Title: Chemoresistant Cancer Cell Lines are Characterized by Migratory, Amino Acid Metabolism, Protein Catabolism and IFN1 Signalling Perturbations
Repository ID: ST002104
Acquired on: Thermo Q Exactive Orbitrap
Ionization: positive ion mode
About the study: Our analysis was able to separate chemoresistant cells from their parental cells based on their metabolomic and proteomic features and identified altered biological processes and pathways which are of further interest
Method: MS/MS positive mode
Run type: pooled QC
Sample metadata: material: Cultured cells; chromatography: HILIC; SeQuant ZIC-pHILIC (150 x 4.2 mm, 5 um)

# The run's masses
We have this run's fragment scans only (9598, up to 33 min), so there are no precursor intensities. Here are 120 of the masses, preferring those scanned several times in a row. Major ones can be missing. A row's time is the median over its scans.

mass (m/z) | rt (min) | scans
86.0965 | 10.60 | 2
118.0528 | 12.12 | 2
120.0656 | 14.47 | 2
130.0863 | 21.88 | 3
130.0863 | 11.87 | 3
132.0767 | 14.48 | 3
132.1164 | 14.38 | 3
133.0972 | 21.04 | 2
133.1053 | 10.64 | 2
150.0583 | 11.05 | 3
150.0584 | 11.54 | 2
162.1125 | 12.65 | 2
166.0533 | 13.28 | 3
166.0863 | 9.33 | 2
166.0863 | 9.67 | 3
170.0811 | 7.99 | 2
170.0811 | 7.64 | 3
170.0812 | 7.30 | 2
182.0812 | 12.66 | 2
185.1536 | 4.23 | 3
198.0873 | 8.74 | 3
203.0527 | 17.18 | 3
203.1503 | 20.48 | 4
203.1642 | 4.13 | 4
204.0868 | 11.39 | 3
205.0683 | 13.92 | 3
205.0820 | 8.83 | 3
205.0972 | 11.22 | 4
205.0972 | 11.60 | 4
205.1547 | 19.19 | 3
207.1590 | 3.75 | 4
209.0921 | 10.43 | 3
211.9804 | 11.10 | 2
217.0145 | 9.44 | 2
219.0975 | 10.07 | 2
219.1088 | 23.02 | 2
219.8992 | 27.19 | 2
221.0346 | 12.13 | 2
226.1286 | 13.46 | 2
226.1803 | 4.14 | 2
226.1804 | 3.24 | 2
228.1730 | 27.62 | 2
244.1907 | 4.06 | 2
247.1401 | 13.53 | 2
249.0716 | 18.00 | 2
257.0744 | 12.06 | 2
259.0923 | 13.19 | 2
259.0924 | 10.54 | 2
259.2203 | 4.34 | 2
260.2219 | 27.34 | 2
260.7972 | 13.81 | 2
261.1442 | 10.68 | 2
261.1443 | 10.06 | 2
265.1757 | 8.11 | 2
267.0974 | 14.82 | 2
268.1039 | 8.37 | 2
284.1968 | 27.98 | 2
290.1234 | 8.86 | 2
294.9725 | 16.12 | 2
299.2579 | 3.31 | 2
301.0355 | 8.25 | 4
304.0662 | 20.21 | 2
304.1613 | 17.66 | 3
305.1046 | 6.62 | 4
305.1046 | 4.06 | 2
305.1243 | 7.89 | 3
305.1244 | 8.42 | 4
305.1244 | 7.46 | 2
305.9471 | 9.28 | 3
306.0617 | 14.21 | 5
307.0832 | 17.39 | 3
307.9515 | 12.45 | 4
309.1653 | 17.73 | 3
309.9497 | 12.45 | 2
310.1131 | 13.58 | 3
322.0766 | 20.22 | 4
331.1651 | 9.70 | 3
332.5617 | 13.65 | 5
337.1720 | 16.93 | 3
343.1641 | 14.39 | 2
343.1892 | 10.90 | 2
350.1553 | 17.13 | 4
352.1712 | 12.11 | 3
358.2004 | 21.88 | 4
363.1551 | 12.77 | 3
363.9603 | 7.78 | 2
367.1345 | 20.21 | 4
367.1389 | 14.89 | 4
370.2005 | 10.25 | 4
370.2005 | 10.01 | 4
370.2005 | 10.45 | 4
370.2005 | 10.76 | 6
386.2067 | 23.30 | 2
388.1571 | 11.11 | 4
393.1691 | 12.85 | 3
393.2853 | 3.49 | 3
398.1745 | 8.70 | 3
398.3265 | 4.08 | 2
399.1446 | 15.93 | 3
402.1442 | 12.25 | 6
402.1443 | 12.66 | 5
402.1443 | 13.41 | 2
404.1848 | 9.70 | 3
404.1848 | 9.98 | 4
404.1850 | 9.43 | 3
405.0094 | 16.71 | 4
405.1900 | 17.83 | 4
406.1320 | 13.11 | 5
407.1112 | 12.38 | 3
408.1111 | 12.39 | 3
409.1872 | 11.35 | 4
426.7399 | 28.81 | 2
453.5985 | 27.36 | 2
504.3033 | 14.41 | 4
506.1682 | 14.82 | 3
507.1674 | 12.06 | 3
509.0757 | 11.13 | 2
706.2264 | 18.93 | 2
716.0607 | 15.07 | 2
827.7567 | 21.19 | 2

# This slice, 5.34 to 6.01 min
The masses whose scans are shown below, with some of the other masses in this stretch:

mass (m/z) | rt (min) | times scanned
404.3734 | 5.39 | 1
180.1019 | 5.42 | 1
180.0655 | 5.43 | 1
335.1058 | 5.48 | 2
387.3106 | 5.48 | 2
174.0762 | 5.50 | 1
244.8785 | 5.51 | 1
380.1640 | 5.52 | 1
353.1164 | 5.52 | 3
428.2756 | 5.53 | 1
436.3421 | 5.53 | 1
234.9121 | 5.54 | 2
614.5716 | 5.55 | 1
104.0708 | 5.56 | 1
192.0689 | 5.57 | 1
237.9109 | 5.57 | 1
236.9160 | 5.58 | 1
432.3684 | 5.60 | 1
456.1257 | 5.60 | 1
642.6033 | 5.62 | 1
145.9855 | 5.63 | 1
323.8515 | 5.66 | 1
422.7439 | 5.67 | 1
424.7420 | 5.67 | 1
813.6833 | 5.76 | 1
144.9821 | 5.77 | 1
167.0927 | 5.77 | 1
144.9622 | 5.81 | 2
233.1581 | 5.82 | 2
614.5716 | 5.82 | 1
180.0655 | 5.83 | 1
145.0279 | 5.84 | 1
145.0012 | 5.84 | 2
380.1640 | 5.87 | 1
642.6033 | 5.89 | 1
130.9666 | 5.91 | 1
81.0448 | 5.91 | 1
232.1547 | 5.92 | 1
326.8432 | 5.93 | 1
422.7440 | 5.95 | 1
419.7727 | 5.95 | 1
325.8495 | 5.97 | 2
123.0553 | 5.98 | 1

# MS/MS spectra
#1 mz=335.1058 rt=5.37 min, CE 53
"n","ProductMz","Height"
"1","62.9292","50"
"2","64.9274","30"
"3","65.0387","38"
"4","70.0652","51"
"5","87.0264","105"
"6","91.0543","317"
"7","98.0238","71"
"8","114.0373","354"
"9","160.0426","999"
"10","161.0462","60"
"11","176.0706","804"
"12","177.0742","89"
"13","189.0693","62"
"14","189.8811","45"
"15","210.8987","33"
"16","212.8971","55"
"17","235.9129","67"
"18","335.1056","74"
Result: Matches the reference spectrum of Penicillin G. Formula C16H18N2O4S, ion [M+H]+, structure CC1(C)SC2C(NC(=O)Cc3ccccc3)C(=O)N2C1C(=O)O. Belongs to Carboxylic acids and derivatives.
Assigned peaks:
- 70.0652 C4H8N+
- 87.0264 C4H7S+
- 91.0543 C7H7+ benzyl/tropylium
- 98.0238 C4H4NO2+
- 114.0373 C5H8NS+
- 160.0426 C6H10NO2S+
- 176.0706 C10H10NO2+
- 335.1056 C16H19N2O4S+ precursor

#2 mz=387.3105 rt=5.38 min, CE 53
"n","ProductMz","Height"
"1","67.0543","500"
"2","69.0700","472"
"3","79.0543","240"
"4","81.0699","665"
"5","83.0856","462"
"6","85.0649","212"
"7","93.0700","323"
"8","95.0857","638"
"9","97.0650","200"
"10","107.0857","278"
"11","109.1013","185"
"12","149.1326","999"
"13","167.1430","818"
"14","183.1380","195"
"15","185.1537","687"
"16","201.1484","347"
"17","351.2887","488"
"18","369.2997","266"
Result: Ion C22H43O5+, likely [M+H]+ of C22H42O5; structure open. (p = 0.87).
Assigned peaks:
- 67.0543 C5H7+
- 69.0700 C5H9+
- 79.0543 C6H7+
- 81.0699 C6H9+
- 83.0856 C6H11+
- 85.0649 C5H9O+
- 93.0700 C7H9+
- 95.0857 C7H11+
- 97.0650 C6H9O+
- 107.0857 C8H11+
- 109.1013 C8H13+
- 149.1326 C11H17+
- 167.1430 C11H19O+
- 183.1380 C11H19O2+
- 185.1537 C11H21O2+
- 201.1484 C11H21O3+
- 351.2887 C22H39O3+
- 369.2997 C22H41O4+

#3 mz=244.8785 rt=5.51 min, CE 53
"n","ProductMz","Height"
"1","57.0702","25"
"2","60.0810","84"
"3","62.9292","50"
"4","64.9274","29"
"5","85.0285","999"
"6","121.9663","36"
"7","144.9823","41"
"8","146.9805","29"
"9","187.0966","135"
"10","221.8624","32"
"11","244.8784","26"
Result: Unknown.

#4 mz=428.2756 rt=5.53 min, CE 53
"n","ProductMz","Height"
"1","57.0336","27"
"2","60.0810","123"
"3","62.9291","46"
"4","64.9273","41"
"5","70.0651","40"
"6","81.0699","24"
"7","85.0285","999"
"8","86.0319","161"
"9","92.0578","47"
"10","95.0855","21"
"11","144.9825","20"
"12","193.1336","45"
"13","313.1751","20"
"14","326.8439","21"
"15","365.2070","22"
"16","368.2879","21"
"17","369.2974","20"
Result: Low-mass fragments fit 85.0285 C4H5O2+, 60.0810 C3H10N+. Candidate ion formulas, none certain: C21H38N3O6+, score 0.47.

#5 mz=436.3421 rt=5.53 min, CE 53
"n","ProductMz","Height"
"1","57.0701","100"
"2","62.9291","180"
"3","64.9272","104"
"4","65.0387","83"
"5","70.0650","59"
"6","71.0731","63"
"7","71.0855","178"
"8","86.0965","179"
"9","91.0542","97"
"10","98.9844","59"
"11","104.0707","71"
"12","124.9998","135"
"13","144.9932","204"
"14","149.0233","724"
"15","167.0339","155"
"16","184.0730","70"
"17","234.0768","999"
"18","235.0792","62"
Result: Ion formula probably C26H46NO4+.

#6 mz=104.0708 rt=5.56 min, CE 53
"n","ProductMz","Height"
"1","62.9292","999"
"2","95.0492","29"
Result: Ion formula probably C4H10NO2+. This spectrum alone may not be enough to confirm it. Much of the strong signal is not assigned to this ion. The spectrum may be mixed.

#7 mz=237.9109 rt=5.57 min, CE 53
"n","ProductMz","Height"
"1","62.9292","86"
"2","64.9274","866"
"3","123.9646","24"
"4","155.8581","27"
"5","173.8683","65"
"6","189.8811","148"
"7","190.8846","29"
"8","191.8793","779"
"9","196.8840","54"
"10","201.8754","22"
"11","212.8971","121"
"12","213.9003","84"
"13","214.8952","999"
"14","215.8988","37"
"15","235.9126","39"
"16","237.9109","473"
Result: Likely inorganic or metal-containing ion. (p = 0.80)

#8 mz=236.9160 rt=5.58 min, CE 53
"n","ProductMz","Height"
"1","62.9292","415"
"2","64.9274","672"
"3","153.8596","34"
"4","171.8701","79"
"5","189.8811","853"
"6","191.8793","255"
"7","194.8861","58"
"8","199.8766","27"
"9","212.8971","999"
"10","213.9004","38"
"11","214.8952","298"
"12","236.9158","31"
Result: Likely inorganic or metal-containing ion. (p = 0.80)

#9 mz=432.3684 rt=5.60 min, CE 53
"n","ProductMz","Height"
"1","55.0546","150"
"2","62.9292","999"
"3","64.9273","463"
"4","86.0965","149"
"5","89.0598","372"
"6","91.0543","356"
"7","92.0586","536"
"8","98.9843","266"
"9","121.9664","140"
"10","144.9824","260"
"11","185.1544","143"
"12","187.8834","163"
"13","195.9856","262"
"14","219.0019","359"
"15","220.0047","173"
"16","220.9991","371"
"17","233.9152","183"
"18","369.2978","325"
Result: Low-mass fragments fit 91.0543 C7H7+, 89.0598 C4H9O2+, 86.0965 C5H12N+, 55.0546 C4H7+.

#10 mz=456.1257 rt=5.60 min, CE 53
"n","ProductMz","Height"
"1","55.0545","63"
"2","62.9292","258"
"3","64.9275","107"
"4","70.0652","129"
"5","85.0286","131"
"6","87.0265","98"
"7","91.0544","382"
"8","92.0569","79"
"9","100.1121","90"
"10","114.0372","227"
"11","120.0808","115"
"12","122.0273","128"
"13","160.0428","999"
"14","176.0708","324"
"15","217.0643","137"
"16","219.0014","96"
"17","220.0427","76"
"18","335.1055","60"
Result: Ion C19H26N3O6S2+, likely [M+H]+ of C19H25N3O6S2; structure open. (p = 0.76) The spectrum may be mixed.
Structure candidates for C19H25N3O6S2 [M+H]+, most likely first:
- benzylpenicilloyl-cysteine, CC1(C)SC(C(NC(=O)Cc2ccccc2)C(=O)NC(CS)C(=O)O)NC1C(=O)O (0.44)
- not listed (0.56)
Assigned peaks:
- 55.0545 C4H7+
- 70.0652 C4H8N+
- 85.0286 C4H5O2+
- 87.0265 C4H7S+
- 91.0544 C7H7+
- 100.1121 C6H14N+
- 114.0372 C5H8NS+
- 120.0808 C8H10N+
- 122.0273 C3H8NO2S+
- 160.0428 C6H10NO2S+
- 176.0708 C10H10NO2+
- 220.0427 C11H10NO2S+
- 335.1055 C16H19N2O4S+

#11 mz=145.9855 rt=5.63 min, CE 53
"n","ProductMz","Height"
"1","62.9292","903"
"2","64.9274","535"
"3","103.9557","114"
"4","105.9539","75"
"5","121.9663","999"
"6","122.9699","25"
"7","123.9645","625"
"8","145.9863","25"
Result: Likely inorganic or metal-containing ion. (p = 0.80)

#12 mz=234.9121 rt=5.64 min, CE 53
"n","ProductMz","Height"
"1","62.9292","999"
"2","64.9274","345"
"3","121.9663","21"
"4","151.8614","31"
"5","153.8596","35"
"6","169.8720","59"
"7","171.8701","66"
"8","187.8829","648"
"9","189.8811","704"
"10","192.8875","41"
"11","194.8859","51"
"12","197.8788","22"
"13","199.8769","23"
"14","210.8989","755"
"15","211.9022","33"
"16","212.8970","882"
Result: Likely inorganic or metal-containing ion. (p = 0.80) The spectrum may be mixed.

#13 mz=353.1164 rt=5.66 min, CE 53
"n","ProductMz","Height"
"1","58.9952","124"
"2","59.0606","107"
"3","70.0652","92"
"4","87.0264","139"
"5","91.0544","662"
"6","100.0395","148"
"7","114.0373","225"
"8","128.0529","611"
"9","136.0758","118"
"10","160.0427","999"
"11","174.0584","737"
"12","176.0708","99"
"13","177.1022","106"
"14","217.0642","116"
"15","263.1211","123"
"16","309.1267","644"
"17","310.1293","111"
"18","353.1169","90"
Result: [M+H]+ of C16H20N2O5S; best candidate, uncertain: Benzylpenicilloic acid, CC1(C)SC(C(NC(=O)Cc2ccccc2)C(=O)O)NC1C(=O)O. (p = 0.69). Likely class: Carboxylic acids and derivatives.
Structure candidates for C16H20N2O5S [M+H]+, most likely first:
- Benzylpenicilloic acid, CC1(C)SC(C(NC(=O)Cc2ccccc2)C(=O)O)NC1C(=O)O (0.69)
- CC1(C)C(C(=O)O)N2C(=O)C(NC(=O)Cc3ccccc3)C2[SH]1O (0.07)
- not listed (0.24)
Assigned peaks:
- 58.9952 C2H3S+
- 59.0606 C2H7N2+
- 70.0652 C4H8N+
- 87.0264 C4H7S+
- 91.0544 C7H7+
- 100.0395 C4H6NO2+
- 114.0373 C5H8NS+
- 128.0529 C6H10NS+
- 136.0758 C8H10NO+
- 160.0427 C6H10NO2S+
- 174.0584 C7H12NO2S+
- 176.0708 C10H10NO2+
- 177.1022 C10H13N2O+
- 217.0642 C8H13N2O3S+
- 263.1211 C14H19N2OS+
- 309.1267 C15H21N2O3S+
- 353.1169 C16H21N2O5S+ precursor

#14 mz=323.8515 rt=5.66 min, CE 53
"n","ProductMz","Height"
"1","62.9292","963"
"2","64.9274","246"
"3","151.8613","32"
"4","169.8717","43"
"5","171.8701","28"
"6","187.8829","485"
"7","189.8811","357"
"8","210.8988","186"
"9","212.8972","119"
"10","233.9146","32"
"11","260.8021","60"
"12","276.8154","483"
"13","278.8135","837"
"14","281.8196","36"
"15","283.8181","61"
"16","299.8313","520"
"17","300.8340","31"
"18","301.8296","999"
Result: Likely inorganic or metal-containing ion. (p = 0.80)

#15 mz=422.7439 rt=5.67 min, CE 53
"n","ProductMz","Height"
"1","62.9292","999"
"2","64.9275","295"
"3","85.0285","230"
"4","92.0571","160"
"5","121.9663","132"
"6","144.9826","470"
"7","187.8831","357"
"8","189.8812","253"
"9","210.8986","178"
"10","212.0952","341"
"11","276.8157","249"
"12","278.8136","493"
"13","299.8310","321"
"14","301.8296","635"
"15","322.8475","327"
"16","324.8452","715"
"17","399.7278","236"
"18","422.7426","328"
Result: Likely inorganic or metal-containing ion. (p = 0.80)

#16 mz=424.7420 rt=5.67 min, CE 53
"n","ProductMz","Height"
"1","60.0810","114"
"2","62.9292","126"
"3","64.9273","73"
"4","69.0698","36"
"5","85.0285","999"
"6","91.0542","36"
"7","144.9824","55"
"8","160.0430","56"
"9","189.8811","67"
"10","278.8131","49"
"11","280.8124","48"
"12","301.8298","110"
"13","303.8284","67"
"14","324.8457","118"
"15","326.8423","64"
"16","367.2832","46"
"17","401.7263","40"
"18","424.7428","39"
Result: Low-mass fragments fit 85.0285 C4H5O2+, 60.0810 C3H10N+.

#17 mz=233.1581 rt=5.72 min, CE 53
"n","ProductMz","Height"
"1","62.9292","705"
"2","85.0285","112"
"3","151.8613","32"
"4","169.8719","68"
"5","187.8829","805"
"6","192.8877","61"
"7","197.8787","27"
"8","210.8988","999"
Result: Composition C11H22NO4+; not identified further. The selected precursor is its M+1 isotope peak. The spectrum may be mixed.

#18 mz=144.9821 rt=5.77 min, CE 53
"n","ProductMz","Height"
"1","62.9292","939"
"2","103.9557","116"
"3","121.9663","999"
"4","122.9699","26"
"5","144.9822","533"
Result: Likely inorganic or metal-containing ion. (p = 0.80)

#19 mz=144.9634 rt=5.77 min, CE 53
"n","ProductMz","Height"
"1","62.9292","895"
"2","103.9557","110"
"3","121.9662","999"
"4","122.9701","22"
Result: Likely inorganic or metal-containing ion. (p = 0.80) The spectrum may be mixed.

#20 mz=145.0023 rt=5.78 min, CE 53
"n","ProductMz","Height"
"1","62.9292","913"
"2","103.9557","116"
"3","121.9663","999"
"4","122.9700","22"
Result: Likely inorganic or metal-containing ion. (p = 0.80) The spectrum may be mixed.

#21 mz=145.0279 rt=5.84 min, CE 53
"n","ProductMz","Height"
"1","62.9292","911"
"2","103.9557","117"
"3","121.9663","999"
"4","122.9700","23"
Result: Likely inorganic or metal-containing ion. (p = 0.80) The spectrum may be mixed.

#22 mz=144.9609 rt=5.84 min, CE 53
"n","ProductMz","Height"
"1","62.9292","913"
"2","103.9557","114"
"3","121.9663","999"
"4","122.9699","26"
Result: Likely inorganic or metal-containing ion. (p = 0.80) The spectrum may be mixed.

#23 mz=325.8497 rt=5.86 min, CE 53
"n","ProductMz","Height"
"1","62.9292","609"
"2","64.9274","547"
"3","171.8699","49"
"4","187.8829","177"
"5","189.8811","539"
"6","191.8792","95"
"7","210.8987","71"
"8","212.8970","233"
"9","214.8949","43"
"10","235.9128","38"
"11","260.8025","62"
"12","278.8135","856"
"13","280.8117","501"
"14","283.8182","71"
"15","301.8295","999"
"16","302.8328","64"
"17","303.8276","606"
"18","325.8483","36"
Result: Likely inorganic or metal-containing ion. (p = 0.80)

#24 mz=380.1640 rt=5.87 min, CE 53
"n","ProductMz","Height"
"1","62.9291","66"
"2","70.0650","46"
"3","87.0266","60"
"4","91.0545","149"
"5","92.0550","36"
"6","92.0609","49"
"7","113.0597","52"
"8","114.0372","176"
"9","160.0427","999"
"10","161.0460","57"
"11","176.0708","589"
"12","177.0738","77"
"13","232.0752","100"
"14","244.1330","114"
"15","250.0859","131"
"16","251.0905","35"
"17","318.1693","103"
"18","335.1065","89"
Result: Candidate ion formulas, none certain: C18H26N3O4S+, score 0.86. If right, neutral C18H25N3O4S, [M+H]+. Under C18H26N3O4S+: assigned ions: 335.1065 C16H19N2O4S+, 318.1693 C18H24NO4+, 244.1330 C15H18NO2+, 176.0708 C10H10NO2+, 160.0427 C6H10NO2S+, 114.0372 C5H8NS+, 113.0597 C6H9O2+, 91.0545 C7H7+, 87.0266 C4H7S+, 70.0650 C4H8N+.

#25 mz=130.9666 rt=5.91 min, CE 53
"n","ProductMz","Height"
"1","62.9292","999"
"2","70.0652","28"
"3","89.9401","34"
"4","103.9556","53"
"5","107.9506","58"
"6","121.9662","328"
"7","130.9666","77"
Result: Probably not a sample metabolite as such: copper adduct ion, CuC3H4N2+. (p = 0.93)

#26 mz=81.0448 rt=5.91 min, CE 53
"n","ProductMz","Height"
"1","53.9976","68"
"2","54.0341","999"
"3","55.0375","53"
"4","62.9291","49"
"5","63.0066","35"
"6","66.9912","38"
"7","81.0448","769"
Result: Ion formula probably C4H5N2+. This spectrum alone may not be enough to confirm it. (p = 0.76).
Structure candidates for C4H4N2 [M+H]+, most likely first:
- Pyridazine, c1ccnnc1 (0.20)
- Pyrimidine, c1cncnc1 (0.07)
- Pyrazine, c1cnccn1 (0.03)
- not listed (0.70)
Assigned peaks:
- 54.0341 C3H4N+
- 81.0448 C4H5N2+ precursor

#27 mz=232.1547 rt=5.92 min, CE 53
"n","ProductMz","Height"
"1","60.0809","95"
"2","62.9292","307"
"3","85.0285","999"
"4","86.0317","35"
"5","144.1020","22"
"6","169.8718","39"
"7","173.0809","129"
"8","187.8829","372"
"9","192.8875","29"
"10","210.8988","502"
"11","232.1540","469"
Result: Fragments are those of a acylcarnitine. Mass fits CAR 4:0, C11H21NO4, as [M+H]+.
Assigned peaks:
- 60.0809 C3H10N+
- 85.0285 C4H5O2+
- 173.0809 C8H13O4+
- 232.1540 C11H22NO4+ precursor

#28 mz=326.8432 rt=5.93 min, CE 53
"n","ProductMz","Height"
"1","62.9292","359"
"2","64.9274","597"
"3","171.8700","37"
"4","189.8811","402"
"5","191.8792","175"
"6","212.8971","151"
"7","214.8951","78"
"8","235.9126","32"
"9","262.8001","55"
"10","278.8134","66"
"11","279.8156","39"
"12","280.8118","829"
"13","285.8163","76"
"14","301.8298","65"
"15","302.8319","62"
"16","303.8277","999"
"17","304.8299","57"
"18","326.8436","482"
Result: Likely inorganic or metal-containing ion. (p = 0.80)

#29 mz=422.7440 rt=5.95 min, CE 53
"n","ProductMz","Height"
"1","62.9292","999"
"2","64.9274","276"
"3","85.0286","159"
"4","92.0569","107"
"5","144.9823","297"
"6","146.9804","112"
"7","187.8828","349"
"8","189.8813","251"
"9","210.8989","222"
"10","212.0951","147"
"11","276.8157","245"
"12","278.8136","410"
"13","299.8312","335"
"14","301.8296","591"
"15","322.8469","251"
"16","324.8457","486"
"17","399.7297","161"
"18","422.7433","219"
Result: Likely inorganic or metal-containing ion. (p = 0.80)

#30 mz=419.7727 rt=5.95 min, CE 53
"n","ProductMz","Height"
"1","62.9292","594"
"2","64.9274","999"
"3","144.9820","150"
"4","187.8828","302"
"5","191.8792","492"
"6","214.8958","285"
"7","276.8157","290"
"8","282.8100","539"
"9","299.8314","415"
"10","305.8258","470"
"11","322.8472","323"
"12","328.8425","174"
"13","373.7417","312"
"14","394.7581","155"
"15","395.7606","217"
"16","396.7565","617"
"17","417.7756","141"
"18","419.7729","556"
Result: Likely inorganic or metal-containing ion. (p = 0.80)

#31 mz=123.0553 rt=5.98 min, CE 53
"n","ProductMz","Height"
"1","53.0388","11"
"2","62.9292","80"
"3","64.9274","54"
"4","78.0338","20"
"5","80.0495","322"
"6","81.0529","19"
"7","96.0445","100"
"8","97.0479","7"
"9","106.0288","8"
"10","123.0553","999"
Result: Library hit: Nicotinamide; C6H6N2O; [M+H]+; NC(=O)c1cccnc1. Could also be Isonicotinamide (NC(=O)c1ccncc1). Class: Pyridines and derivatives.
Assigned peaks:
- 53.0388 C4H5+
- 78.0338 C5H4N+
- 80.0495 C5H6N+
- 96.0445 C5H6NO+
- 106.0288 C6H4NO+
- 123.0553 C6H7N2O+ precursor

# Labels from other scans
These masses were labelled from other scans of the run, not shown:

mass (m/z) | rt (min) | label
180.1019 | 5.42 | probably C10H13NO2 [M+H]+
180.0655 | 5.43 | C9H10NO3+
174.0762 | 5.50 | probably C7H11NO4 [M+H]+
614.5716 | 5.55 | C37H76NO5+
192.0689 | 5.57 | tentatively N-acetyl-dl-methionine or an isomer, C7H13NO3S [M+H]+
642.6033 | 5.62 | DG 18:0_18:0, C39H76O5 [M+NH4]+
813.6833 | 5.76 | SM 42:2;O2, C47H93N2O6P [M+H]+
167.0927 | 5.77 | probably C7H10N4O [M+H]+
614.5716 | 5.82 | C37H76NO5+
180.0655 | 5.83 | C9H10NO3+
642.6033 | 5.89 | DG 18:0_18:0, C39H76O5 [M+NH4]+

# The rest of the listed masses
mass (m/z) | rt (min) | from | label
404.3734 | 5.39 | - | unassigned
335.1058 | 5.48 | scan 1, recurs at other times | putatively Penicillin G, C16H18N2O4S [M+H]+ (perhaps background, or a peak's tail)
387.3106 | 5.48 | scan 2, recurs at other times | probably C22H42O5 [M+H]+ (perhaps background, or a peak's tail)
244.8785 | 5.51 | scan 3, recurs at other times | unassigned (perhaps background, or a peak's tail)
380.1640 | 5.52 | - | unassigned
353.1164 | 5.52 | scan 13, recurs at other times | tentatively Benzylpenicilloic acid, C16H20N2O5S [M+H]+ (perhaps background, or a peak's tail)
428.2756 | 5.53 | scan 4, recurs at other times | unassigned (perhaps background, or a peak's tail)
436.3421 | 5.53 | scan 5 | tentatively C26H46NO4+
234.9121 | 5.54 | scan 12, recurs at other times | probably an inorganic or metal-containing ion (perhaps background, or a peak's tail)
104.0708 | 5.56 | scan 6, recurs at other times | tentatively C4H10NO2+ (the spectrum may be mixed) (perhaps background, or a peak's tail)
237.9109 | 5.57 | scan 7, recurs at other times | probably an inorganic or metal-containing ion (perhaps background, or a peak's tail)
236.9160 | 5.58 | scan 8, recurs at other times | probably an inorganic or metal-containing ion (perhaps background, or a peak's tail)
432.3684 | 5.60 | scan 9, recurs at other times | unassigned (perhaps background, or a peak's tail)
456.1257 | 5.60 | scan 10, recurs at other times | probably C19H25N3O6S2 [M+H]+ (the spectrum may be mixed) (perhaps background, or a peak's tail)
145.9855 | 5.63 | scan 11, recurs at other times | probably an inorganic or metal-containing ion (perhaps background, or a peak's tail)
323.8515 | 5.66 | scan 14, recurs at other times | probably an inorganic or metal-containing ion (perhaps background, or a peak's tail)
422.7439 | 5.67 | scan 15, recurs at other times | probably an inorganic or metal-containing ion (perhaps background, or a peak's tail)
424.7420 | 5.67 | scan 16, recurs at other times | unassigned (perhaps background, or a peak's tail)
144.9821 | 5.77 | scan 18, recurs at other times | probably an inorganic or metal-containing ion (perhaps background, or a peak's tail)
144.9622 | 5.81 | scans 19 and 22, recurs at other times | probably an inorganic or metal-containing ion (perhaps background, or a peak's tail)
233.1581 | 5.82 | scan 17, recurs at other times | perhaps an isotope peak of C11H22NO4+ (perhaps background, or a peak's tail)
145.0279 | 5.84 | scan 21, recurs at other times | probably an inorganic or metal-containing ion (perhaps background, or a peak's tail)
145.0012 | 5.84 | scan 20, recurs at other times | probably an inorganic or metal-containing ion (perhaps background, or a peak's tail)
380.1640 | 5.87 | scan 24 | unassigned
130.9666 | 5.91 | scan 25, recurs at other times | probably a copper adduct ion (perhaps background, or a peak's tail)
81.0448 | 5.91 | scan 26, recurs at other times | tentatively C4H5N2+ (perhaps background, or a peak's tail)
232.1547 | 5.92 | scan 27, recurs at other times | CAR 4:0, C11H21NO4 [M+H]+ (perhaps background, or a peak's tail)
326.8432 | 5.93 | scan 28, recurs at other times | probably an inorganic or metal-containing ion (perhaps background, or a peak's tail)
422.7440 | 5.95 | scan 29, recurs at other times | probably an inorganic or metal-containing ion (perhaps background, or a peak's tail)
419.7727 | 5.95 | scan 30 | probably an inorganic or metal-containing ion
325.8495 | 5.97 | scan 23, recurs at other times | probably an inorganic or metal-containing ion (perhaps background, or a peak's tail)
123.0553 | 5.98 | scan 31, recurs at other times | putatively Nicotinamide or an isomer, C6H6N2O [M+H]+ (perhaps background, or a peak's tail)